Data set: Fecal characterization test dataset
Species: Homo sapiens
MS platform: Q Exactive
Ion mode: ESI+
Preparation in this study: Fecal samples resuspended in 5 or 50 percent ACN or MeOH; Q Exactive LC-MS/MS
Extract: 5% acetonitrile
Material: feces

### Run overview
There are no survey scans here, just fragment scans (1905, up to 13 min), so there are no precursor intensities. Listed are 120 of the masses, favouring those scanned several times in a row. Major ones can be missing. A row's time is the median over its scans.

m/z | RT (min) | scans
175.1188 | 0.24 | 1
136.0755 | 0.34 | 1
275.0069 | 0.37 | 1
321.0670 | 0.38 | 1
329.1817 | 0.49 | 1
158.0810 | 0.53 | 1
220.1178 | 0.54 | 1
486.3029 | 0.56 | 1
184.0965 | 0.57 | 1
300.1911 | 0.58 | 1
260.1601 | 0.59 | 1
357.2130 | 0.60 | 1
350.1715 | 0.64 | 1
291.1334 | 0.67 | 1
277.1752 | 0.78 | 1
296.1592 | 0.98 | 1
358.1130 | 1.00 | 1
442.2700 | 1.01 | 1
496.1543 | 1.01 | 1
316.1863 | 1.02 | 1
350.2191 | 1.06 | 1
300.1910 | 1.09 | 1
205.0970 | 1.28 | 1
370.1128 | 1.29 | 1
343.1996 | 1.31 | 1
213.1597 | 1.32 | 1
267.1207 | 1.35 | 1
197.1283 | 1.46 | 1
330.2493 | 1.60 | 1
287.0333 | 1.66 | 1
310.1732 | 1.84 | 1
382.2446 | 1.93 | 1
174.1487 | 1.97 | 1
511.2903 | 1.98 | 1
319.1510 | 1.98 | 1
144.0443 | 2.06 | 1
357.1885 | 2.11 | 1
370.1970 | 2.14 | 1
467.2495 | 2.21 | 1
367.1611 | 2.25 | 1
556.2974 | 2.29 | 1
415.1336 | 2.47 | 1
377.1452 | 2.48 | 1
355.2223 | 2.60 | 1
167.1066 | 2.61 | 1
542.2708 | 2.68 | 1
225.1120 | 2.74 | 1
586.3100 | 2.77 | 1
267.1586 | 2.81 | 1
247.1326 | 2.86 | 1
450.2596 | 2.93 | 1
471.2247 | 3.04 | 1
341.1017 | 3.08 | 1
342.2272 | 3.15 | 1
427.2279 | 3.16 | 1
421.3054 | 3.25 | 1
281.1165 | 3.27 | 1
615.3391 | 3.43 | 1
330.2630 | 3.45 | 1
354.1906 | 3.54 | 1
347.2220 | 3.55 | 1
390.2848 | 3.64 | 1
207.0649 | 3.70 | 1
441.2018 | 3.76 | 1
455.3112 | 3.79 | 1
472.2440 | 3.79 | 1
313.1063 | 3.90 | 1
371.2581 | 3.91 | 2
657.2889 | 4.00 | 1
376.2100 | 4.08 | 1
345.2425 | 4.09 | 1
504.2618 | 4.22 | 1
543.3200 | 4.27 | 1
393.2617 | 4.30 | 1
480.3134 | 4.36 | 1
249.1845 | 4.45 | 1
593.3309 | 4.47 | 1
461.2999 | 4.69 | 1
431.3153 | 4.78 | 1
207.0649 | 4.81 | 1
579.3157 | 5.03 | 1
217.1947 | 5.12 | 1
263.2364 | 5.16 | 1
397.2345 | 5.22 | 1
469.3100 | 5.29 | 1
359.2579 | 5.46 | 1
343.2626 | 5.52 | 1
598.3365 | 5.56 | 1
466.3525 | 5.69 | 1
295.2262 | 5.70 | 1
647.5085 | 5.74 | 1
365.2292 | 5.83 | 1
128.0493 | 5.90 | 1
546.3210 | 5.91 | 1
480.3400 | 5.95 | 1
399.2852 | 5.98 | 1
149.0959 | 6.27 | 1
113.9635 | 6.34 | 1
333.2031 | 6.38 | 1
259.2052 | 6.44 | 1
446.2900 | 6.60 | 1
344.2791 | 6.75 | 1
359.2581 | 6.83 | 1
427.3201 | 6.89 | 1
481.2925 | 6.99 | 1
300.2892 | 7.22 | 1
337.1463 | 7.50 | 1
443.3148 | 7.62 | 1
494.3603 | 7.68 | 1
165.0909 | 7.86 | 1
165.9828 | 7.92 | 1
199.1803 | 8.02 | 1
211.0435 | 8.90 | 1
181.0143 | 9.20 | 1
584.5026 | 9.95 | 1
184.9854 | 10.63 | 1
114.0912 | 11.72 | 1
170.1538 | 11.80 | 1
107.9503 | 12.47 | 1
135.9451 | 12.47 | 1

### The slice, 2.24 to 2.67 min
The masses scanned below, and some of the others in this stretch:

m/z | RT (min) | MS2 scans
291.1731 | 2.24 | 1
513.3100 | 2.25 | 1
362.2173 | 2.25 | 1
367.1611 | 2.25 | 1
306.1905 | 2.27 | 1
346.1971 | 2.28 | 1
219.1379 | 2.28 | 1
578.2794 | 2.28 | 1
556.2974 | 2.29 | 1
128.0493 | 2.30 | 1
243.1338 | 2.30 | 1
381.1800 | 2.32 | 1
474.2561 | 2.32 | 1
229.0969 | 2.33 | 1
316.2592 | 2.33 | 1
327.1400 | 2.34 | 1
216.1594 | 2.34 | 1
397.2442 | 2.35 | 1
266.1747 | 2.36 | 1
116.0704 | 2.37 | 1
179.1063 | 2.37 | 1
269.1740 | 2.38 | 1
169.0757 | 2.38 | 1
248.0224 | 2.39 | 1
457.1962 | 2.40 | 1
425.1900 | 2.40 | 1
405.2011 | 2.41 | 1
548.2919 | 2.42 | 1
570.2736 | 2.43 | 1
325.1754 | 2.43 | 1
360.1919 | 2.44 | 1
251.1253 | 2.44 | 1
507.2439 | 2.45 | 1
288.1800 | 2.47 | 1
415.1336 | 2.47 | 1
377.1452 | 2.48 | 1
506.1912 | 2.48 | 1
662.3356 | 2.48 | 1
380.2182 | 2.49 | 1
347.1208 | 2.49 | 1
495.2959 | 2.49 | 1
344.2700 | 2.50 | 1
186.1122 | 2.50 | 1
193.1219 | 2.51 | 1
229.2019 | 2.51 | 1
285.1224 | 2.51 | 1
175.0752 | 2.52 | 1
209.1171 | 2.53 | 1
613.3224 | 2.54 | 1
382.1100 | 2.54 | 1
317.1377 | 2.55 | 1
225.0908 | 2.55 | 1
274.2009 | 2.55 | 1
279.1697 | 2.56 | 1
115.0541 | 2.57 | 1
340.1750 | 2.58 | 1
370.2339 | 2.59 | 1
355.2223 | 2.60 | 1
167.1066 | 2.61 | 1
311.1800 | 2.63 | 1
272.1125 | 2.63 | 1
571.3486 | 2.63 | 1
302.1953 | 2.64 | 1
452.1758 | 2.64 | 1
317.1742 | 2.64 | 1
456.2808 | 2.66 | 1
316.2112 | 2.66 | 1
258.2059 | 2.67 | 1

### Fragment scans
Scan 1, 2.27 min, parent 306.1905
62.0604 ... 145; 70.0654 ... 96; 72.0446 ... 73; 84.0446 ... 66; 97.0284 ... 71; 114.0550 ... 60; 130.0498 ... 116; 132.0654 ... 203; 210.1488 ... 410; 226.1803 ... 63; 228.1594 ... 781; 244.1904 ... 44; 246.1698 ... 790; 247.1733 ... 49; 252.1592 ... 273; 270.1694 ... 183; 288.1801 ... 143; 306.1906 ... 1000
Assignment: C14H28NO6+; most likely C14H27NO6 as [M+H]+. No structure assigned. (p = 0.98).
Peak assignments:
  m/z 62.0604 C2H8NO+
  m/z 70.0654 C4H8N+
  m/z 72.0446 C3H6NO+
  m/z 84.0446 C4H6NO+
  m/z 97.0284 C5H5O2+
  m/z 114.0550 C5H8NO2+
  m/z 130.0498 C5H8NO3+
  m/z 132.0654 C5H10NO3+
  m/z 210.1488 C12H20NO2+
  m/z 226.1803 C13H24NO2+ (CH4O4 lost)
  m/z 228.1594 C12H22NO3+ (C2H6O3 lost)
  m/z 244.1904 C13H26NO3+ (CH2O3 lost)
  m/z 246.1698 C12H24NO4+ (C2H4O2 lost)
  m/z 252.1592 C14H22NO3+ (3 H2O lost)
  m/z 270.1694 C14H24NO4+ (2 H2O lost)
  m/z 288.1801 C14H26NO5+ (H2O lost)
  m/z 306.1906 C14H28NO6+ precursor

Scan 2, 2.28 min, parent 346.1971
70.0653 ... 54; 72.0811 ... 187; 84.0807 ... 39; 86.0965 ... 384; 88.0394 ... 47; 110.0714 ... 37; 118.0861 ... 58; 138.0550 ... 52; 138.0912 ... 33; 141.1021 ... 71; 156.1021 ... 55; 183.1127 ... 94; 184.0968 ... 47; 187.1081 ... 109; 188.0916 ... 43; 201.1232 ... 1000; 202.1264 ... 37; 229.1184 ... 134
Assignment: C15H28N3O6+; most likely C15H27N3O6 as [M+H]+. No structure assigned. (p = 0.97).
Possible structures for C15H27N3O6 [M+H]+ (probability):
  Leu-Asp-Val, CC(C)CC(N)C(=O)NC(CC(=O)O)C(=O)NC(C(=O)O)C(C)C (0.14)
  Asp-Leu-Val, CC(C)CC(NC(=O)C(N)CC(=O)O)C(=O)NC(C(=O)O)C(C)C (0.13)
  Asp-Ile-Val, CCC(C)C(NC(=O)C(N)CC(=O)O)C(=O)NC(C(=O)O)C(C)C (0.08)
  Ile-Asp-Val, CCC(C)C(N)C(=O)NC(CC(=O)O)C(=O)NC(C(=O)O)C(C)C (0.05)
  something else (0.60)
Peak assignments:
  m/z 70.0653 C4H8N+
  m/z 72.0811 C4H10N+
  m/z 86.0965 C5H12N+
  m/z 88.0394 C3H6NO2+
  m/z 118.0861 C5H12NO2+
  m/z 138.0550 C7H8NO2+
  m/z 141.1021 C7H13N2O+
  m/z 156.1021 C8H14NO2+
  m/z 183.1127 C9H15N2O2+
  m/z 184.0968 C9H14NO3+
  m/z 187.1081 C8H15N2O3+
  m/z 188.0916 C8H14NO4+
  m/z 201.1232 C9H17N2O3+
  m/z 229.1184 C10H17N2O4+

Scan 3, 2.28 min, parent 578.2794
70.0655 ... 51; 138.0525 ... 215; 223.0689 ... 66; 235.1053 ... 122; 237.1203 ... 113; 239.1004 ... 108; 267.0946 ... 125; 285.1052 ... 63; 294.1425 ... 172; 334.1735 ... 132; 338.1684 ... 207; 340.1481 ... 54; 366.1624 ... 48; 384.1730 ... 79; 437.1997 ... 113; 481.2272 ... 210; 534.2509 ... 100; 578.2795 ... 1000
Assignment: C25H41N5NaO9+; most likely C25H41N5O9 as [M+Na]+. No structure assigned. (p = 0.94).
Peak assignments:
  m/z 70.0655 C4H8N+
  m/z 138.0525 C5H9NNaO2+
  m/z 223.0689 C8H12N2NaO4+
  m/z 235.1053 C10H16N2NaO3+
  m/z 237.1203 C10H18N2NaO3+
  m/z 239.1004 C9H16N2NaO4+
  m/z 267.0946 C10H16N2NaO5+
  m/z 285.1052 C10H18N2NaO6+
  m/z 294.1425 C12H21N3NaO4+
  m/z 334.1735 C15H25N3NaO4+
  m/z 338.1684 C14H25N3NaO5+
  m/z 340.1481 C13H23N3NaO6+
  m/z 437.1997 C18H30N4NaO7+
  m/z 481.2272 C20H34N4NaO8+ (C5H7NO lost)
  m/z 578.2795 C25H41N5NaO9+ precursor

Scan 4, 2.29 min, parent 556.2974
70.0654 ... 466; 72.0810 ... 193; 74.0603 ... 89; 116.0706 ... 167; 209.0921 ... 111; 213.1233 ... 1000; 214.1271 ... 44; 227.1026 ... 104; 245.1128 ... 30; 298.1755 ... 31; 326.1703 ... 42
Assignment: Comes out with scan 3, and together they fit one molecule, C25H41N5O9, as [M+Na]+ there and [M+H]+ here. The ion is then C25H42N5O9+.
Possible structures for C25H41N5O9 [M+H]+ (probability):
  CC(=O)NC(C(=O)NC(C(=O)NC(C(=O)N1CCCC1C(=O)N1CCCC1C(=O)O)C(C)C)C(C)O)C(C)O (in silico) (0.20)
  something else (0.80)
Peak assignments:
  m/z 70.0654 C4H8N+
  m/z 72.0810 C4H10N+
  m/z 74.0603 C3H8NO+
  m/z 116.0706 C5H10NO2+
  m/z 209.0921 C10H13N2O3+
  m/z 213.1233 C10H17N2O3+
  m/z 227.1026 C10H15N2O4+
  m/z 326.1703 C15H24N3O5+

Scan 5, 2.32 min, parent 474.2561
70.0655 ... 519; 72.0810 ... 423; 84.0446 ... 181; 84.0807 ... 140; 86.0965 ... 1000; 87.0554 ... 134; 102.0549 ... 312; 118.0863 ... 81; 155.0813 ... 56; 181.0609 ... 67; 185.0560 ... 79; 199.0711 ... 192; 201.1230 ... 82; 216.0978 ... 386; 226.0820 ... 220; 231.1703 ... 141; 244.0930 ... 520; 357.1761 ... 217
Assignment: Tentative composition C20H36N5O8+. This scan alone may not settle the call. (p = 0.73).
Peak assignments:
  m/z 70.0655 C4H8N+
  m/z 72.0810 C4H10N+
  m/z 84.0446 C4H6NO+
  m/z 84.0807 C5H10N+
  m/z 86.0965 C5H12N+
  m/z 87.0554 C3H7N2O+
  m/z 102.0549 C4H8NO2+
  m/z 118.0863 C5H12NO2+
  m/z 155.0813 C7H11N2O2+
  m/z 181.0609 C8H9N2O3+
  m/z 185.0560 C7H9N2O4+
  m/z 199.0711 C8H11N2O4+
  m/z 201.1230 C9H17N2O3+
  m/z 216.0978 C8H14N3O4+
  m/z 226.0820 C9H12N3O4+
  m/z 231.1703 C11H23N2O3+
  m/z 244.0930 C9H14N3O5+
  m/z 357.1761 C15H25N4O6+

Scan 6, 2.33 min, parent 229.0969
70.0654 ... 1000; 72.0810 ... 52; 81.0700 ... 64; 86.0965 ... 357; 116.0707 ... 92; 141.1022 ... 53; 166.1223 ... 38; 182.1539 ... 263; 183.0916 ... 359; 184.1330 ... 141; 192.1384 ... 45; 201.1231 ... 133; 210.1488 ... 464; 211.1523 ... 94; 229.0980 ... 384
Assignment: Composition C13H13N2O2+; not identified further. (p = 0.96).
Possible structures (probability):
  N-Acetyltryptophan, CC(=O)NC(Cc1c[nH]c2ccccc12)C(=O)O as [M+H-H2O]+ (0.07)
  CC1=NC(C(=O)O)Cc2c1[nH]c1ccccc21 as [M+H]+ (0.03)
  1,4,5,10-tetrahydrophenazine-1-carboxylic acid, O=C(O)C1C=CCC2=C1Nc1ccccc1N2 as [M+H]+ (0.03)
  something else (0.87)
Peak assignments:
  m/z 70.0654 C4H8N+
  m/z 81.0700 C6H9+
  m/z 183.0916 C12H11N2+ (CH2O2 lost)
  m/z 229.0980 C13H13N2O2+ precursor

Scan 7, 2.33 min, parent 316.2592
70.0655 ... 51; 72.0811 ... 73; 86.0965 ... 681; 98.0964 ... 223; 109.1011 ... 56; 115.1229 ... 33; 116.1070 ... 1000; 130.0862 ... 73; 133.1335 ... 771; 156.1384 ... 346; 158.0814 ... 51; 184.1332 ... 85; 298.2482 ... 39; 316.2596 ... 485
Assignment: C16H34N3O3+ fits the precursor's mass; [M+H]+ of C16H33N3O3. Structure not assigned.
Peak assignments:
  m/z 70.0655 C4H8N+
  m/z 72.0811 C4H10N+
  m/z 86.0965 C5H12N+
  m/z 98.0964 C6H12N+
  m/z 109.1011 C8H13+
  m/z 116.1070 C6H14NO+
  m/z 130.0862 C6H12NO2+
  m/z 133.1335 C6H17N2O+
  m/z 156.1384 C9H18NO+
  m/z 158.0814 C7H12NO3+
  m/z 184.1332 C10H18NO2+
  m/z 316.2596 C16H34N3O3+ precursor

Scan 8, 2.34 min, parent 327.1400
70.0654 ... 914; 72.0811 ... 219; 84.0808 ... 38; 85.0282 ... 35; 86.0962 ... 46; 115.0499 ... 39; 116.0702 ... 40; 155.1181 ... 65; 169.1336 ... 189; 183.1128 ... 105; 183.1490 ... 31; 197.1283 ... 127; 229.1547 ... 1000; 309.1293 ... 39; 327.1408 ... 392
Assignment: Small ions: 72.0811 C4H10N+, 70.0654 C4H8N+. Often a marker: 70.0654 (proline immonium); isomers are possible. Tentative formulas, best first: C11H23N2O9+ 0.18.

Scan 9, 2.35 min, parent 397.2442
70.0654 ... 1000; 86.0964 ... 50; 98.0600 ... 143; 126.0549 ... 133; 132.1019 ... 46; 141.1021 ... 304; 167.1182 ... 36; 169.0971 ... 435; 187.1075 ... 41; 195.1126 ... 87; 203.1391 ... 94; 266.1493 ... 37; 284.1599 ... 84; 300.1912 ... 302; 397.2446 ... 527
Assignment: C19H33N4O5+; most likely C19H32N4O5 as [M+H]+. No structure assigned. (p = 1.00). Likely class: Polypeptides.
Possible structures for C19H32N4O5 [M+H]+ (probability):
  CC(C)CC(NC(=O)C(C)NC(=O)C1CCCN1C(=O)C1CCCN1)C(=O)O (in silico) (0.06)
  CCC(C)C(NC(=O)C(C)NC(=O)C1CCCN1C(=O)C1CCCN1)C(=O)O (in silico) (0.05)
  something else (0.89)
Peak assignments:
  m/z 70.0654 C4H8N+
  m/z 86.0964 C5H12N+
  m/z 98.0600 C5H8NO+
  m/z 126.0549 C6H8NO2+
  m/z 132.1019 C6H14NO2+
  m/z 141.1021 C7H13N2O+
  m/z 169.0971 C8H13N2O2+
  m/z 187.1075 C8H15N2O3+
  m/z 195.1126 C10H15N2O2+
  m/z 203.1391 C9H19N2O3+
  m/z 284.1599 C13H22N3O4+
  m/z 300.1912 C14H26N3O4+ (C5H7NO lost)
  m/z 397.2446 C19H33N4O5+ precursor

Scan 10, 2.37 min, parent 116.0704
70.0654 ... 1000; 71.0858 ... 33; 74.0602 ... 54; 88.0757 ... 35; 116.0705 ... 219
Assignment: Composition C5H10NO2+; not identified further. (p = 1.00). Likely class: Carboxylic acids and derivatives. May be an in-source fragment.
Peak assignments:
  m/z 70.0654 C4H8N+ (CH2O2 lost)
  m/z 74.0602 C3H8NO+ (C2H2O lost)
  m/z 116.0705 C5H10NO2+ precursor

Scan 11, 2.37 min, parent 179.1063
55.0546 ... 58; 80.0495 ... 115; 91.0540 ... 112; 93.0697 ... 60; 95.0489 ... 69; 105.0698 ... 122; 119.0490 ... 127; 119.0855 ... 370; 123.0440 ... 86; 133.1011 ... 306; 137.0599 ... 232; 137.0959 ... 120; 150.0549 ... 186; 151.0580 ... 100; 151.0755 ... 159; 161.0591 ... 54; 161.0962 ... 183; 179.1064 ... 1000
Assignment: Composition C11H15O2+; not identified further. (p = 1.00).
Peak assignments:
  m/z 55.0546 C4H7+
  m/z 91.0540 C7H7+ (C4H8O2 lost)
  m/z 93.0697 C7H9+ (C4H6O2 lost)
  m/z 95.0489 C6H7O+ (C5H8O lost)
  m/z 105.0698 C8H9+ (C3H6O2 lost)
  m/z 119.0490 C8H7O+ (C3H8O lost)
  m/z 119.0855 C9H11+ (C2H4O2 lost)
  m/z 123.0440 C7H7O2+ (C4H8 lost)
  m/z 133.1011 C10H13+ (CH2O2 lost)
  m/z 137.0599 C8H9O2+ (C3H6 lost)
  m/z 137.0959 C9H13O+ (C2H2O lost)
  m/z 151.0755 C9H11O2+ (C2H4 lost)
  m/z 161.0962 C11H13O+ (H2O lost)
  m/z 179.1064 C11H15O2+ precursor

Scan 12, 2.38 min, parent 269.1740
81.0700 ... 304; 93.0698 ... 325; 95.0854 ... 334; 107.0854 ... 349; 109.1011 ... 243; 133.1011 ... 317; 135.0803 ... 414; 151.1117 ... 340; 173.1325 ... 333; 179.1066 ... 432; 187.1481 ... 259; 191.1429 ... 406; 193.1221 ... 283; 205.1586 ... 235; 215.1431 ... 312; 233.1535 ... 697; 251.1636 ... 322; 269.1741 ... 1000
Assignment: C15H25O4+; most likely C15H24O4 as [M+H]+. No structure assigned. (p = 0.89).
Possible structures for C15H24O4 [M+H]+ (probability):
  Deoxydihydro-artemisinin, CC1CCC2C(C)C(O)OC3OC4(C)CCC1C32O4 (0.10)
  CC1CCC2C(C)COC3OC4(C)CCC1C32OO4 (0.03)
  something else (0.87)
Peak assignments:
  m/z 81.0700 C6H9+
  m/z 93.0698 C7H9+
  m/z 95.0854 C7H11+
  m/z 107.0854 C8H11+
  m/z 109.1011 C8H13+
  m/z 133.1011 C10H13+
  m/z 135.0803 C9H11O+
  m/z 151.1117 C10H15O+
  m/z 173.1325 C13H17+
  m/z 179.1066 C11H15O2+ (C4H10O2 lost)
  m/z 187.1481 C14H19+
  m/z 191.1429 C13H19O+ (C2H6O3 lost)
  m/z 193.1221 C12H17O2+ (C3H8O2 lost)
  m/z 205.1586 C14H21O+ (CH2O2 + H2O lost)
  m/z 215.1431 C15H19O+ (3 H2O lost)
  m/z 233.1535 C15H21O2+ (2 H2O lost)
  m/z 251.1636 C15H23O3+ (H2O lost)
  m/z 269.1741 C15H25O4+ precursor

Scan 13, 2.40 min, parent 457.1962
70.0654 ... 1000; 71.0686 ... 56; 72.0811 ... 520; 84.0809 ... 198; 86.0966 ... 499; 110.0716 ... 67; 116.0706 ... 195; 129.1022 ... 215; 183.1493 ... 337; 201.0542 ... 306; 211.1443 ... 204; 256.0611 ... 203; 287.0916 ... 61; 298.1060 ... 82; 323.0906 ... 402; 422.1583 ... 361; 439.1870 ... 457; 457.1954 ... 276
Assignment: Tentative composition C24H29N2O7+. This ion alone may not settle the call. (p = 0.83).
Peak assignments:
  m/z 70.0654 C4H8N+
  m/z 72.0811 C4H10N+
  m/z 84.0809 C5H10N+
  m/z 86.0966 C5H12N+
  m/z 116.0706 C5H10NO2+
  m/z 129.1022 C6H13N2O+
  m/z 183.1493 C10H19N2O+
  m/z 201.0542 C12H9O3+
  m/z 211.1443 C11H19N2O2+
  m/z 256.0611 C14H10NO4+
  m/z 287.0916 C16H15O5+
  m/z 323.0906 C19H15O5+
  m/z 422.1583 C24H24NO6+ (H2O + NH3 lost)
  m/z 439.1870 C24H27N2O6+ (H2O lost)
  m/z 457.1954 C24H29N2O7+ precursor

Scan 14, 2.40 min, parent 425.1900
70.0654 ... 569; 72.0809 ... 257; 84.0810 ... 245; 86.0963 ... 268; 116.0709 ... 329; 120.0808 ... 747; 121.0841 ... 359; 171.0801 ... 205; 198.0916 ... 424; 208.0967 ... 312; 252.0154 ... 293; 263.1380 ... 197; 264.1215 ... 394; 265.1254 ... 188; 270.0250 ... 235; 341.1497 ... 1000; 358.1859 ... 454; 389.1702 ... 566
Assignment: C20H29N2O8+; most likely C20H28N2O8 as [M+H]+. No structure assigned. (p = 0.82).
Possible structures for C20H28N2O8 [M+H]+ (probability):
  O=C(CNC(Cc1ccccc1)C(=O)N1CCCC1C(=O)O)C(O)C(O)C(O)CO (in silico) (0.12)
  O=C(O)C1CCCN1C(=O)C(Cc1ccccc1)NCC1(O)OC(CO)C(O)C1O (in silico) (0.04)
  something else (0.84)
Peak assignments:
  m/z 70.0654 C4H8N+
  m/z 72.0809 C4H10N+
  m/z 84.0810 C5H10N+
  m/z 86.0963 C5H12N+
  m/z 116.0709 C5H10NO2+
  m/z 120.0808 C8H10N+
  m/z 171.0801 C12H11O+
  m/z 198.0916 C13H12NO+
  m/z 208.0967 C11H14NO3+
  m/z 263.1380 C14H19N2O3+
  m/z 270.0250 C10H8NO8+
  m/z 341.1497 C19H21N2O4+
  m/z 358.1859 C17H28NO7+ (C3HNO lost)
  m/z 389.1702 C20H25N2O6+ (2 H2O lost)

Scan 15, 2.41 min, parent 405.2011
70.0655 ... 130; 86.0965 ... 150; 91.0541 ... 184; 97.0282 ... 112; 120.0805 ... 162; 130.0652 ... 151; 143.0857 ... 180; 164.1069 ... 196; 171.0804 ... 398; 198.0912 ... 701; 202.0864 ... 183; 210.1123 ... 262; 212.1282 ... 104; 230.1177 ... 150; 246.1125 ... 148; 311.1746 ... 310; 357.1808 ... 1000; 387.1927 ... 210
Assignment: Composition C21H29N2O6+; not identified further. (p = 0.94). Likely class: Carboxylic acids and derivatives.
Peak assignments:
  m/z 70.0655 C4H8N+
  m/z 86.0965 C5H12N+
  m/z 91.0541 C7H7+
  m/z 97.0282 C5H5O2+
  m/z 120.0805 C8H10N+
  m/z 130.0652 C9H8N+
  m/z 143.0857 C11H11+
  m/z 164.1069 C10H14NO+
  m/z 171.0804 C12H11O+
  m/z 198.0912 C13H12NO+
  m/z 202.0864 C12H12NO2+
  m/z 210.1123 C11H16NO3+
  m/z 212.1282 C11H18NO3+
  m/z 230.1177 C14H16NO2+
  m/z 246.1125 C14H16NO3+
  m/z 311.1746 C19H23N2O2+ (C2H6O4 lost)
  m/z 357.1808 C20H25N2O4+ (CH4O2 lost)
  m/z 387.1927 C21H27N2O5+ (H2O lost)

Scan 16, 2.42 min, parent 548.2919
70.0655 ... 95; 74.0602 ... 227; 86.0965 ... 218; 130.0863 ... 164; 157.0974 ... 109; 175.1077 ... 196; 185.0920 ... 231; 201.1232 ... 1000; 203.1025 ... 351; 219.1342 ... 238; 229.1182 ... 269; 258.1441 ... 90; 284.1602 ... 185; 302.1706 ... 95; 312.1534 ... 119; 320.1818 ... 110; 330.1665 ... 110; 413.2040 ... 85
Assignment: C23H42N5O10+; most likely C23H41N5O10 as [M+H]+. No structure assigned. (p = 0.99).
Peak assignments:
  m/z 70.0655 C4H8N+
  m/z 74.0602 C3H8NO+
  m/z 86.0965 C5H12N+
  m/z 130.0863 C6H12NO2+
  m/z 157.0974 C7H13N2O2+
  m/z 175.1077 C7H15N2O3+
  m/z 185.0920 C8H13N2O3+
  m/z 201.1232 C9H17N2O3+
  m/z 203.1025 C8H15N2O4+
  m/z 219.1342 C9H19N2O4+
  m/z 229.1182 C10H17N2O4+
  m/z 258.1441 C11H20N3O4+
  m/z 284.1602 C13H22N3O4+
  m/z 302.1706 C13H24N3O5+
  m/z 320.1818 C13H26N3O6+
  m/z 330.1665 C14H24N3O6+

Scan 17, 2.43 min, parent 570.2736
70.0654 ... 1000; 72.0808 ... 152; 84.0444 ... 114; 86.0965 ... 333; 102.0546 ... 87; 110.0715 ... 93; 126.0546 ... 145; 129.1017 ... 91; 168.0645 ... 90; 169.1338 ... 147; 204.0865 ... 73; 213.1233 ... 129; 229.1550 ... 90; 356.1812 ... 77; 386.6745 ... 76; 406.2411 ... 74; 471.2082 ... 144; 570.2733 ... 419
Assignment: Comes out with scan 16, and together they fit one molecule, C23H41N5O10, as [M+H]+ there and [M+Na]+ here. So this ion is probably C23H41N5NaO10+.
Peak assignments:
  m/z 70.0654 C4H8N+
  m/z 72.0808 C4H10N+
  m/z 84.0444 C4H6NO+
  m/z 86.0965 C5H12N+
  m/z 102.0546 C4H8NO2+
  m/z 110.0715 C5H8N3+
  m/z 126.0546 C6H8NO2+
  m/z 129.1017 C6H13N2O+
  m/z 169.1338 C9H17N2O+
  m/z 213.1233 C10H17N2O3+
  m/z 229.1550 C11H21N2O3+
  m/z 356.1812 C16H26N3O6+
  m/z 471.2082 C20H31N4O9+
  m/z 570.2733 C23H41N5NaO10+ precursor

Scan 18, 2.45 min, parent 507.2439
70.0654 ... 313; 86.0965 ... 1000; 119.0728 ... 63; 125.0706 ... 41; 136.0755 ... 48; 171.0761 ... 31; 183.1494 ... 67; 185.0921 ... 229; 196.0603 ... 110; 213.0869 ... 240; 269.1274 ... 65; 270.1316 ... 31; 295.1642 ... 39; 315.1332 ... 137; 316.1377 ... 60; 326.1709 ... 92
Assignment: C24H35N4O8+; most likely C24H34N4O8 as [M+H]+. No structure assigned. (p = 0.96).
Possible structures for C24H34N4O8 [M+H]+ (probability):
  CCC(C)C(NC(=O)C1CCCN1C(=O)C(N)CC(=O)O)C(=O)NC(Cc1ccc(O)cc1)C(=O)O (in silico) (0.15)
  something else (0.85)
Peak assignments:
  m/z 70.0654 C4H8N+
  m/z 86.0965 C5H12N+
  m/z 125.0706 C6H9N2O+
  m/z 136.0755 C8H10NO+
  m/z 183.1494 C10H19N2O+
  m/z 185.0921 C8H13N2O3+
  m/z 196.0603 C9H10NO4+
  m/z 213.0869 C9H13N2O4+
  m/z 269.1274 C16H17N2O2+
  m/z 315.1332 C17H19N2O4+
  m/z 326.1709 C15H24N3O5+

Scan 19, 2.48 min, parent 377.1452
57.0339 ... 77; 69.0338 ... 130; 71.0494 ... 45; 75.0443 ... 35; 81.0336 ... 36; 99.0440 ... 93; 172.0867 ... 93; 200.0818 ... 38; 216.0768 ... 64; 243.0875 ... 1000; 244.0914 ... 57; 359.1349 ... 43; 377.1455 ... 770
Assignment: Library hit: Riboflavin; C17H20N4O6; [M+H]+; n1c2c(=O)[nH]c(=O)nc-2n(CC(O)C(O)C(O)CO)c2cc(C)c(C)cc12.
Peak assignments:
  m/z 57.0339 C3H5O+
  m/z 69.0338 C4H5O+
  m/z 71.0494 C4H7O+
  m/z 75.0443 C3H7O2+
  m/z 81.0336 C5H5O+
  m/z 99.0440 C5H7O2+
  m/z 172.0867 C10H10N3+
  m/z 200.0818 C11H10N3O+
  m/z 216.0768 C11H10N3O2+
  m/z 243.0875 C12H11N4O2+ (*n1c2nc(=O)[nH]c(=O)c-2nc2cc(C)c(C)cc21)
  m/z 359.1349 C17H19N4O5+ (H2O lost)
  m/z 377.1455 C17H21N4O6+ precursor

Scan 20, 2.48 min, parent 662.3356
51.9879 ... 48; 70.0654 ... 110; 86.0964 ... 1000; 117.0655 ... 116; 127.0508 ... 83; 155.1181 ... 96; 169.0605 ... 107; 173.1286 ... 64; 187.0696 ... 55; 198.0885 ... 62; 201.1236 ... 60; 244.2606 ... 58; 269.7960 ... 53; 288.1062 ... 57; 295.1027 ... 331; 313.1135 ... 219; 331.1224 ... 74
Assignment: Small ions: 173.1286 C8H17N2O2+, 169.0605 C7H9N2O3+, 155.1181 C8H15N2O+, 117.0655 C4H9N2O2+, 86.0964 C5H12N+, 70.0654 C4H8N+. Often a marker: 86.0964 (leucine or isoleucine immonium); isomers are possible.

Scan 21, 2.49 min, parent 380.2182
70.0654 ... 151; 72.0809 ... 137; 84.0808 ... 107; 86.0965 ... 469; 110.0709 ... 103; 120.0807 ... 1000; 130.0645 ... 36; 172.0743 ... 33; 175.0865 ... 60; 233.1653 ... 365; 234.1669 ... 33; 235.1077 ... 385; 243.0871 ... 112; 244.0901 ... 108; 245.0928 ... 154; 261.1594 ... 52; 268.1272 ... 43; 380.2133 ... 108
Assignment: Tentatively Leu-Thr-Phe, CC(C)CC(N)C(=O)NC(C(=O)NC(Cc1ccccc1)C(=O)O)C(C)O or a related isomer (C19H29N3O5, [M+H]+). (p = 0.51).
Peak assignments:
  m/z 70.0654 C4H8N+
  m/z 72.0809 C4H10N+
  m/z 84.0808 C5H10N+
  m/z 86.0965 C5H12N+
  m/z 110.0709 C5H8N3+
  m/z 120.0807 C8H10N+
  m/z 175.0865 C10H11N2O+
  m/z 233.1653 C14H21N2O+
  m/z 235.1077 C12H15N2O3+
  m/z 261.1594 C15H21N2O2+

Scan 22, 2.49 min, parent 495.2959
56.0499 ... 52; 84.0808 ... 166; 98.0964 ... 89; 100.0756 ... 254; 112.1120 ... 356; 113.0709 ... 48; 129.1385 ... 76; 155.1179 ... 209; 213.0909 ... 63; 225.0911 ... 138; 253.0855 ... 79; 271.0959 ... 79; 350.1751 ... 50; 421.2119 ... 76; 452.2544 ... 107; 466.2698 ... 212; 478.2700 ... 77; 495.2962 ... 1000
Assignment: C28H39N4O4+; most likely C28H38N4O4 as [M+H]+. No structure assigned. (p = 0.98). Likely class: Macrolactams.
Possible structures for C28H38N4O4 [M+H]+ (probability):
  O=C1CC2NCCCNCCCCN(CCCN1)C(=O)CCc1ccc(O)c(c1)Oc1ccc2cc1 (in silico) (0.18)
  something else (0.82)
Peak assignments:
  m/z 56.0499 C3H6N+
  m/z 84.0808 C5H10N+
  m/z 98.0964 C6H12N+
  m/z 100.0756 C5H10NO+
  m/z 112.1120 C7H14N+
  m/z 113.0709 C5H9N2O+
  m/z 129.1385 C7H17N2+
  m/z 155.1179 C8H15N2O+
  m/z 213.0909 C14H13O2+
  m/z 225.0911 C15H13O2+
  m/z 253.0855 C16H13O3+
  m/z 271.0959 C16H15O4+
  m/z 350.1751 C22H24NO3+
  m/z 421.2119 C25H29N2O4+ (C3H10N2 lost)
  m/z 452.2544 C26H34N3O4+ (C2H5N lost)
  m/z 466.2698 C27H36N3O4+ (CH3N lost)
  m/z 478.2700 C28H36N3O4+ (NH3 lost)
  m/z 495.2962 C28H39N4O4+ precursor

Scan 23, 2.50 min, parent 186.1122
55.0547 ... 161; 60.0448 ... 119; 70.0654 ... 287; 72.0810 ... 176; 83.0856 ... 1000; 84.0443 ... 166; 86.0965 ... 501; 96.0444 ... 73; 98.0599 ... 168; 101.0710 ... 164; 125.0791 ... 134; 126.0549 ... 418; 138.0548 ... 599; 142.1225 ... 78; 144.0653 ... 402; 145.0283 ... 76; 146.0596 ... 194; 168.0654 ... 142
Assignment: C9H16NO3+; most likely C9H15NO3 as [M+H]+. No structure assigned. (p = 0.91). Likely class: Carboxylic acids and derivatives.
Peak assignments:
  m/z 55.0547 C4H7+
  m/z 60.0448 C2H6NO+
  m/z 70.0654 C4H8N+
  m/z 72.0810 C4H10N+
  m/z 83.0856 C6H11+
  m/z 84.0443 C4H6NO+
  m/z 86.0965 C5H12N+
  m/z 96.0444 C5H6NO+ (C4H10O2 lost)
  m/z 98.0599 C5H8NO+ (C4H8O2 lost)
  m/z 126.0549 C6H8NO2+ (C3H8O lost)
  m/z 138.0548 C7H8NO2+
  m/z 142.1225 C8H16NO+ (CO2 lost)
  m/z 144.0653 C6H10NO3+ (C3H6 lost)

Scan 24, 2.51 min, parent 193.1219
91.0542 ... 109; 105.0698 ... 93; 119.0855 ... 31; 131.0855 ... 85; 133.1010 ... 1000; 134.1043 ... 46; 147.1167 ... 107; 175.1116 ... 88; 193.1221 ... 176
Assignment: Composition C12H17O2+; not identified further. (p = 1.00).
Peak assignments:
  m/z 91.0542 C7H7+
  m/z 105.0698 C8H9+ (C4H8O2 lost)
  m/z 131.0855 C10H11+ (C2H6O2 lost)
  m/z 133.1010 C10H13+ (C2H4O2 lost)
  m/z 147.1167 C11H15+ (CH2O2 lost)
  m/z 175.1116 C12H15O+ (H2O lost)
  m/z 193.1221 C12H17O2+ precursor

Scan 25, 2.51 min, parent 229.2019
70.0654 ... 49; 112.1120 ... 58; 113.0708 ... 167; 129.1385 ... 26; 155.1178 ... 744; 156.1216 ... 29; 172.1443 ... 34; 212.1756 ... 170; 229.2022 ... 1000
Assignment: C11H25N4O+; most likely C11H24N4O as [M+H]+. No structure assigned. (p = 0.92).
Possible structures for C11H24N4O [M+H]+ (probability):
  NCCCNCCCCN1CCCNC1=O (in silico) (0.15)
  N-(3-aminopropyl)-N'-(3-isocyanatopropyl)butane-1,4-diamine, NCCCNCCCCNCCCN=C=O (0.03)
  something else (0.82)
Peak assignments:
  m/z 70.0654 C4H8N+
  m/z 112.1120 C7H14N+
  m/z 113.0708 C5H9N2O+
  m/z 155.1178 C8H15N2O+ (C3H10N2 lost)
  m/z 172.1443 C8H18N3O+ (C3H7N lost)
  m/z 212.1756 C11H22N3O+ (NH3 lost)
  m/z 229.2022 C11H25N4O+ precursor

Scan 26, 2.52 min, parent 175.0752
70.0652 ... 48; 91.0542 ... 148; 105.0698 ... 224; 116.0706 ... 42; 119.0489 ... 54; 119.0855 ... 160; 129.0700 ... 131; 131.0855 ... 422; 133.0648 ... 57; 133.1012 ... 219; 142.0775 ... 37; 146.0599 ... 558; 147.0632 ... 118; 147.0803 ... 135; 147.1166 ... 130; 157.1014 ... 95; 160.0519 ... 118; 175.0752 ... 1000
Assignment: Composition C11H11O2+; not identified further. (p = 0.99).
Peak assignments:
  m/z 91.0542 C7H7+ (C4H4O2 lost)
  m/z 105.0698 C8H9+ (C3H2O2 lost)
  m/z 119.0489 C8H7O+ (C3H4O lost)
  m/z 119.0855 C9H11+ (C2O2 lost)
  m/z 129.0700 C10H9+ (CH2O2 lost)
  m/z 131.0855 C10H11+ (CO2 lost)
  m/z 133.0648 C9H9O+ (C2H2O lost)
  m/z 147.0803 C10H11O+ (CO lost)
  m/z 160.0519 C10H8O2+•
  m/z 175.0752 C11H11O2+ precursor

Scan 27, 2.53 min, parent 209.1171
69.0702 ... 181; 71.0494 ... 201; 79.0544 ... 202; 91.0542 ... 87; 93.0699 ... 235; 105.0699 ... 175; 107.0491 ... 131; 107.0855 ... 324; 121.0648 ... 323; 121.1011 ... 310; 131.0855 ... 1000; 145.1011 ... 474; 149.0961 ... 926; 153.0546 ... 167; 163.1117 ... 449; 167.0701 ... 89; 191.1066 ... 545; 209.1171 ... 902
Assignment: Tentatively 12-hydroxyjasmonic acid, O=C(O)CC1CCC(=O)C1CC=CCCO or a related isomer (C12H18O4, [M+H-H2O]+). (p = 0.65).
Possible structures for C12H18O4 [M+H-H2O]+ (probability):
  12-hydroxyjasmonic acid, O=C(O)CC1CCC(=O)C1CC=CCCO (0.23)
  4'-hydroxyjasmonic acid, CC(O)C=CCC1C(=O)CCC1CC(=O)O (0.06)
  something else (0.71)
Peak assignments:
  m/z 69.0702 C5H9+
  m/z 71.0494 C4H7O+
  m/z 79.0544 C6H7+
  m/z 91.0542 C7H7+
  m/z 93.0699 C7H9+
  m/z 105.0699 C8H9+
  m/z 107.0491 C7H7O+
  m/z 107.0855 C8H11+
  m/z 121.0648 C8H9O+ (C4H8O2 lost)
  m/z 121.1011 C9H13+ (C3H4O3 lost)
  m/z 131.0855 C10H11+ (C2H6O3 lost)
  m/z 145.1011 C11H13+ (CH2O2 + H2O lost)
  m/z 149.0961 C10H13O+ (C2H4O2 lost)
  m/z 153.0546 C8H9O3+ (C4H8 lost)
  m/z 163.1117 C11H15O+ (CH2O2 lost)
  m/z 167.0701 C9H11O3+ (C3H6 lost)
  m/z 191.1066 C12H15O2+ (H2O lost)
  m/z 209.1171 C12H17O3+ precursor

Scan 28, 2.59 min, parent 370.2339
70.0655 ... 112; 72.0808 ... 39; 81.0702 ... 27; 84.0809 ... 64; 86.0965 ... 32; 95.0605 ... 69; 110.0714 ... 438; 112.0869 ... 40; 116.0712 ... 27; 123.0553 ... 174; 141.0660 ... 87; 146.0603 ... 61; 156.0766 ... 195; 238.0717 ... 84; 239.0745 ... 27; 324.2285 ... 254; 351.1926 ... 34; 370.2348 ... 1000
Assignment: Tentative composition C18H32N3O5+. (p = 0.84).
Peak assignments:
  m/z 70.0655 C4H8N+
  m/z 72.0808 C4H10N+
  m/z 81.0702 C6H9+
  m/z 84.0809 C5H10N+
  m/z 86.0965 C5H12N+
  m/z 95.0605 C5H7N2+
  m/z 110.0714 C5H8N3+
  m/z 112.0869 C5H10N3+
  m/z 116.0712 C5H10NO2+
  m/z 123.0553 C6H7N2O+
  m/z 141.0660 C6H9N2O2+
  m/z 146.0603 C9H8NO+
  m/z 156.0766 C6H10N3O2+
  m/z 324.2285 C17H30N3O3+ (CH2O2 lost)
  m/z 370.2348 C18H32N3O5+ precursor

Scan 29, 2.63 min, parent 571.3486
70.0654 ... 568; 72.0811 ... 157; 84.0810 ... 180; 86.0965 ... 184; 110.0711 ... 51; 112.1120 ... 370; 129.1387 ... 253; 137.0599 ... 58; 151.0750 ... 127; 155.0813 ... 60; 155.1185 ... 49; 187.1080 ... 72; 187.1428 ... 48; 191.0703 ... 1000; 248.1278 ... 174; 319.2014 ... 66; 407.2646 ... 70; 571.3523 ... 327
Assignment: C31H47N4O6+; most likely C31H46N4O6 as [M+H]+. No structure assigned. (p = 0.77).
Peak assignments:
  m/z 70.0654 C4H8N+
  m/z 72.0811 C4H10N+
  m/z 84.0810 C5H10N+
  m/z 86.0965 C5H12N+
  m/z 110.0711 C5H8N3+
  m/z 112.1120 C7H14N+
  m/z 129.1387 C7H17N2+
  m/z 137.0599 C8H9O2+
  m/z 151.0750 C9H11O2+
  m/z 155.0813 C7H11N2O2+
  m/z 155.1185 C8H15N2O+
  m/z 187.1080 C8H15N2O3+
  m/z 191.0703 C11H11O3+
  m/z 248.1278 C14H18NO3+
  m/z 319.2014 C18H27N2O3+
  m/z 407.2646 C21H35N4O4+
  m/z 571.3523 C31H47N4O6+ precursor

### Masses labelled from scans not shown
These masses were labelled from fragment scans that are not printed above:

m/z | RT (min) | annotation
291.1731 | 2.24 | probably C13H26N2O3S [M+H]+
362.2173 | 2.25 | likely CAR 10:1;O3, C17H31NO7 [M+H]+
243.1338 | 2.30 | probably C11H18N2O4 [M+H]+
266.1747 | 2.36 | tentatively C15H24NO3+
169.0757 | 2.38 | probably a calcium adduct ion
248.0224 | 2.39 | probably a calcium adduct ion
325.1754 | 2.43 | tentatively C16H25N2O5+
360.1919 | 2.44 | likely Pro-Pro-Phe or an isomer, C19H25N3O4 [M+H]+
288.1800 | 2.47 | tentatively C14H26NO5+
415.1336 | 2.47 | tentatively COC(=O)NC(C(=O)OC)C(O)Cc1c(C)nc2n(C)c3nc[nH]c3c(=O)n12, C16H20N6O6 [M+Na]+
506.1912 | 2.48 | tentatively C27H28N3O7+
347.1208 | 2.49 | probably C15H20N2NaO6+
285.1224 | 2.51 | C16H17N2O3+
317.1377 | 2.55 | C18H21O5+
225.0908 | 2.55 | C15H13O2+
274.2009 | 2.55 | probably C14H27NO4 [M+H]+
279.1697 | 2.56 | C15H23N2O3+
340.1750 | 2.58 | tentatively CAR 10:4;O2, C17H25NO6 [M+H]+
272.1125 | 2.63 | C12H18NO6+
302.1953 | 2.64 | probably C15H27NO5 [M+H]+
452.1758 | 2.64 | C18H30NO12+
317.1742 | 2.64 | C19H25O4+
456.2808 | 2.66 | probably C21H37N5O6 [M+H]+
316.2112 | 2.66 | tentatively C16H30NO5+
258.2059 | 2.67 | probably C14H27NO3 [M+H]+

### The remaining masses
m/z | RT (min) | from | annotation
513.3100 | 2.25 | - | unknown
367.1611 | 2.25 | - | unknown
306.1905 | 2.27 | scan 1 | probably C14H27NO6 [M+H]+
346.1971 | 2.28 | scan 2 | probably C15H27N3O6 [M+H]+
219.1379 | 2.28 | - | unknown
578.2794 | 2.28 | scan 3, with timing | probably [M+Na]+ of the molecule that gives 556.2974 (C25H41N5O9)
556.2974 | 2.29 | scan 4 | probably C25H41N5O9 [M+H]+
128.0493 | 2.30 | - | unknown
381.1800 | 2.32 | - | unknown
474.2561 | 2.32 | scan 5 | tentatively C20H36N5O8+
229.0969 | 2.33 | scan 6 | C13H13N2O2+
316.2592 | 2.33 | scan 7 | probably C16H33N3O3 [M+H]+
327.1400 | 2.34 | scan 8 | unknown
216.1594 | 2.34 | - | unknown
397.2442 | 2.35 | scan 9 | probably C19H32N4O5 [M+H]+
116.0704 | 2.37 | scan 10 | C5H10NO2+
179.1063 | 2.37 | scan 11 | C11H15O2+
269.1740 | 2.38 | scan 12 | probably C15H24O4 [M+H]+
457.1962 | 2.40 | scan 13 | tentatively C24H29N2O7+
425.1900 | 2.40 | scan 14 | probably C20H28N2O8 [M+H]+
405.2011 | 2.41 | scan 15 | C21H29N2O6+
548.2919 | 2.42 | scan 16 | probably C23H41N5O10 [M+H]+
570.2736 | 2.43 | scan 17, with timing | probably [M+Na]+ of the molecule that gives 548.2919 (C23H41N5O10)
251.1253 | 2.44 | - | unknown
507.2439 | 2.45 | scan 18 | probably C24H34N4O8 [M+H]+
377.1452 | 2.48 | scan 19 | putatively Riboflavin, C17H20N4O6 [M+H]+
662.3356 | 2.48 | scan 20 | unknown
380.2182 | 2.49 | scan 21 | tentatively Leu-Thr-Phe or an isomer, C19H29N3O5 [M+H]+
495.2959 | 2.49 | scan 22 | probably C28H38N4O4 [M+H]+
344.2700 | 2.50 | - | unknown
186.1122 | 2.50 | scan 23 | probably C9H15NO3 [M+H]+
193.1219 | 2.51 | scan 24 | C12H17O2+
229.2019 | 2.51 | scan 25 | probably C11H24N4O [M+H]+
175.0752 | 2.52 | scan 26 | C11H11O2+
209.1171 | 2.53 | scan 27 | tentatively 12-hydroxyjasmonic acid or an isomer, C12H18O4 [M+H-H2O]+
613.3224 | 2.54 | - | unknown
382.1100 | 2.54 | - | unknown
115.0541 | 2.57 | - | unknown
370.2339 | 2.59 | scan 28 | tentatively C18H32N3O5+
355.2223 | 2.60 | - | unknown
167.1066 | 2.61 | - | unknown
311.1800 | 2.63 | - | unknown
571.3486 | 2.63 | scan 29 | probably C31H46N4O6 [M+H]+

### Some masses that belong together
- At 2.29 min, 2 masses probably come from one molecule, C25H41N5O9: 556.2974 [M+H]+ and 578.2794 [M+Na]+.
- At 2.42 min, 2 masses probably come from one molecule, C23H41N5O10: 548.2919 [M+H]+ and 570.2736 [M+Na]+.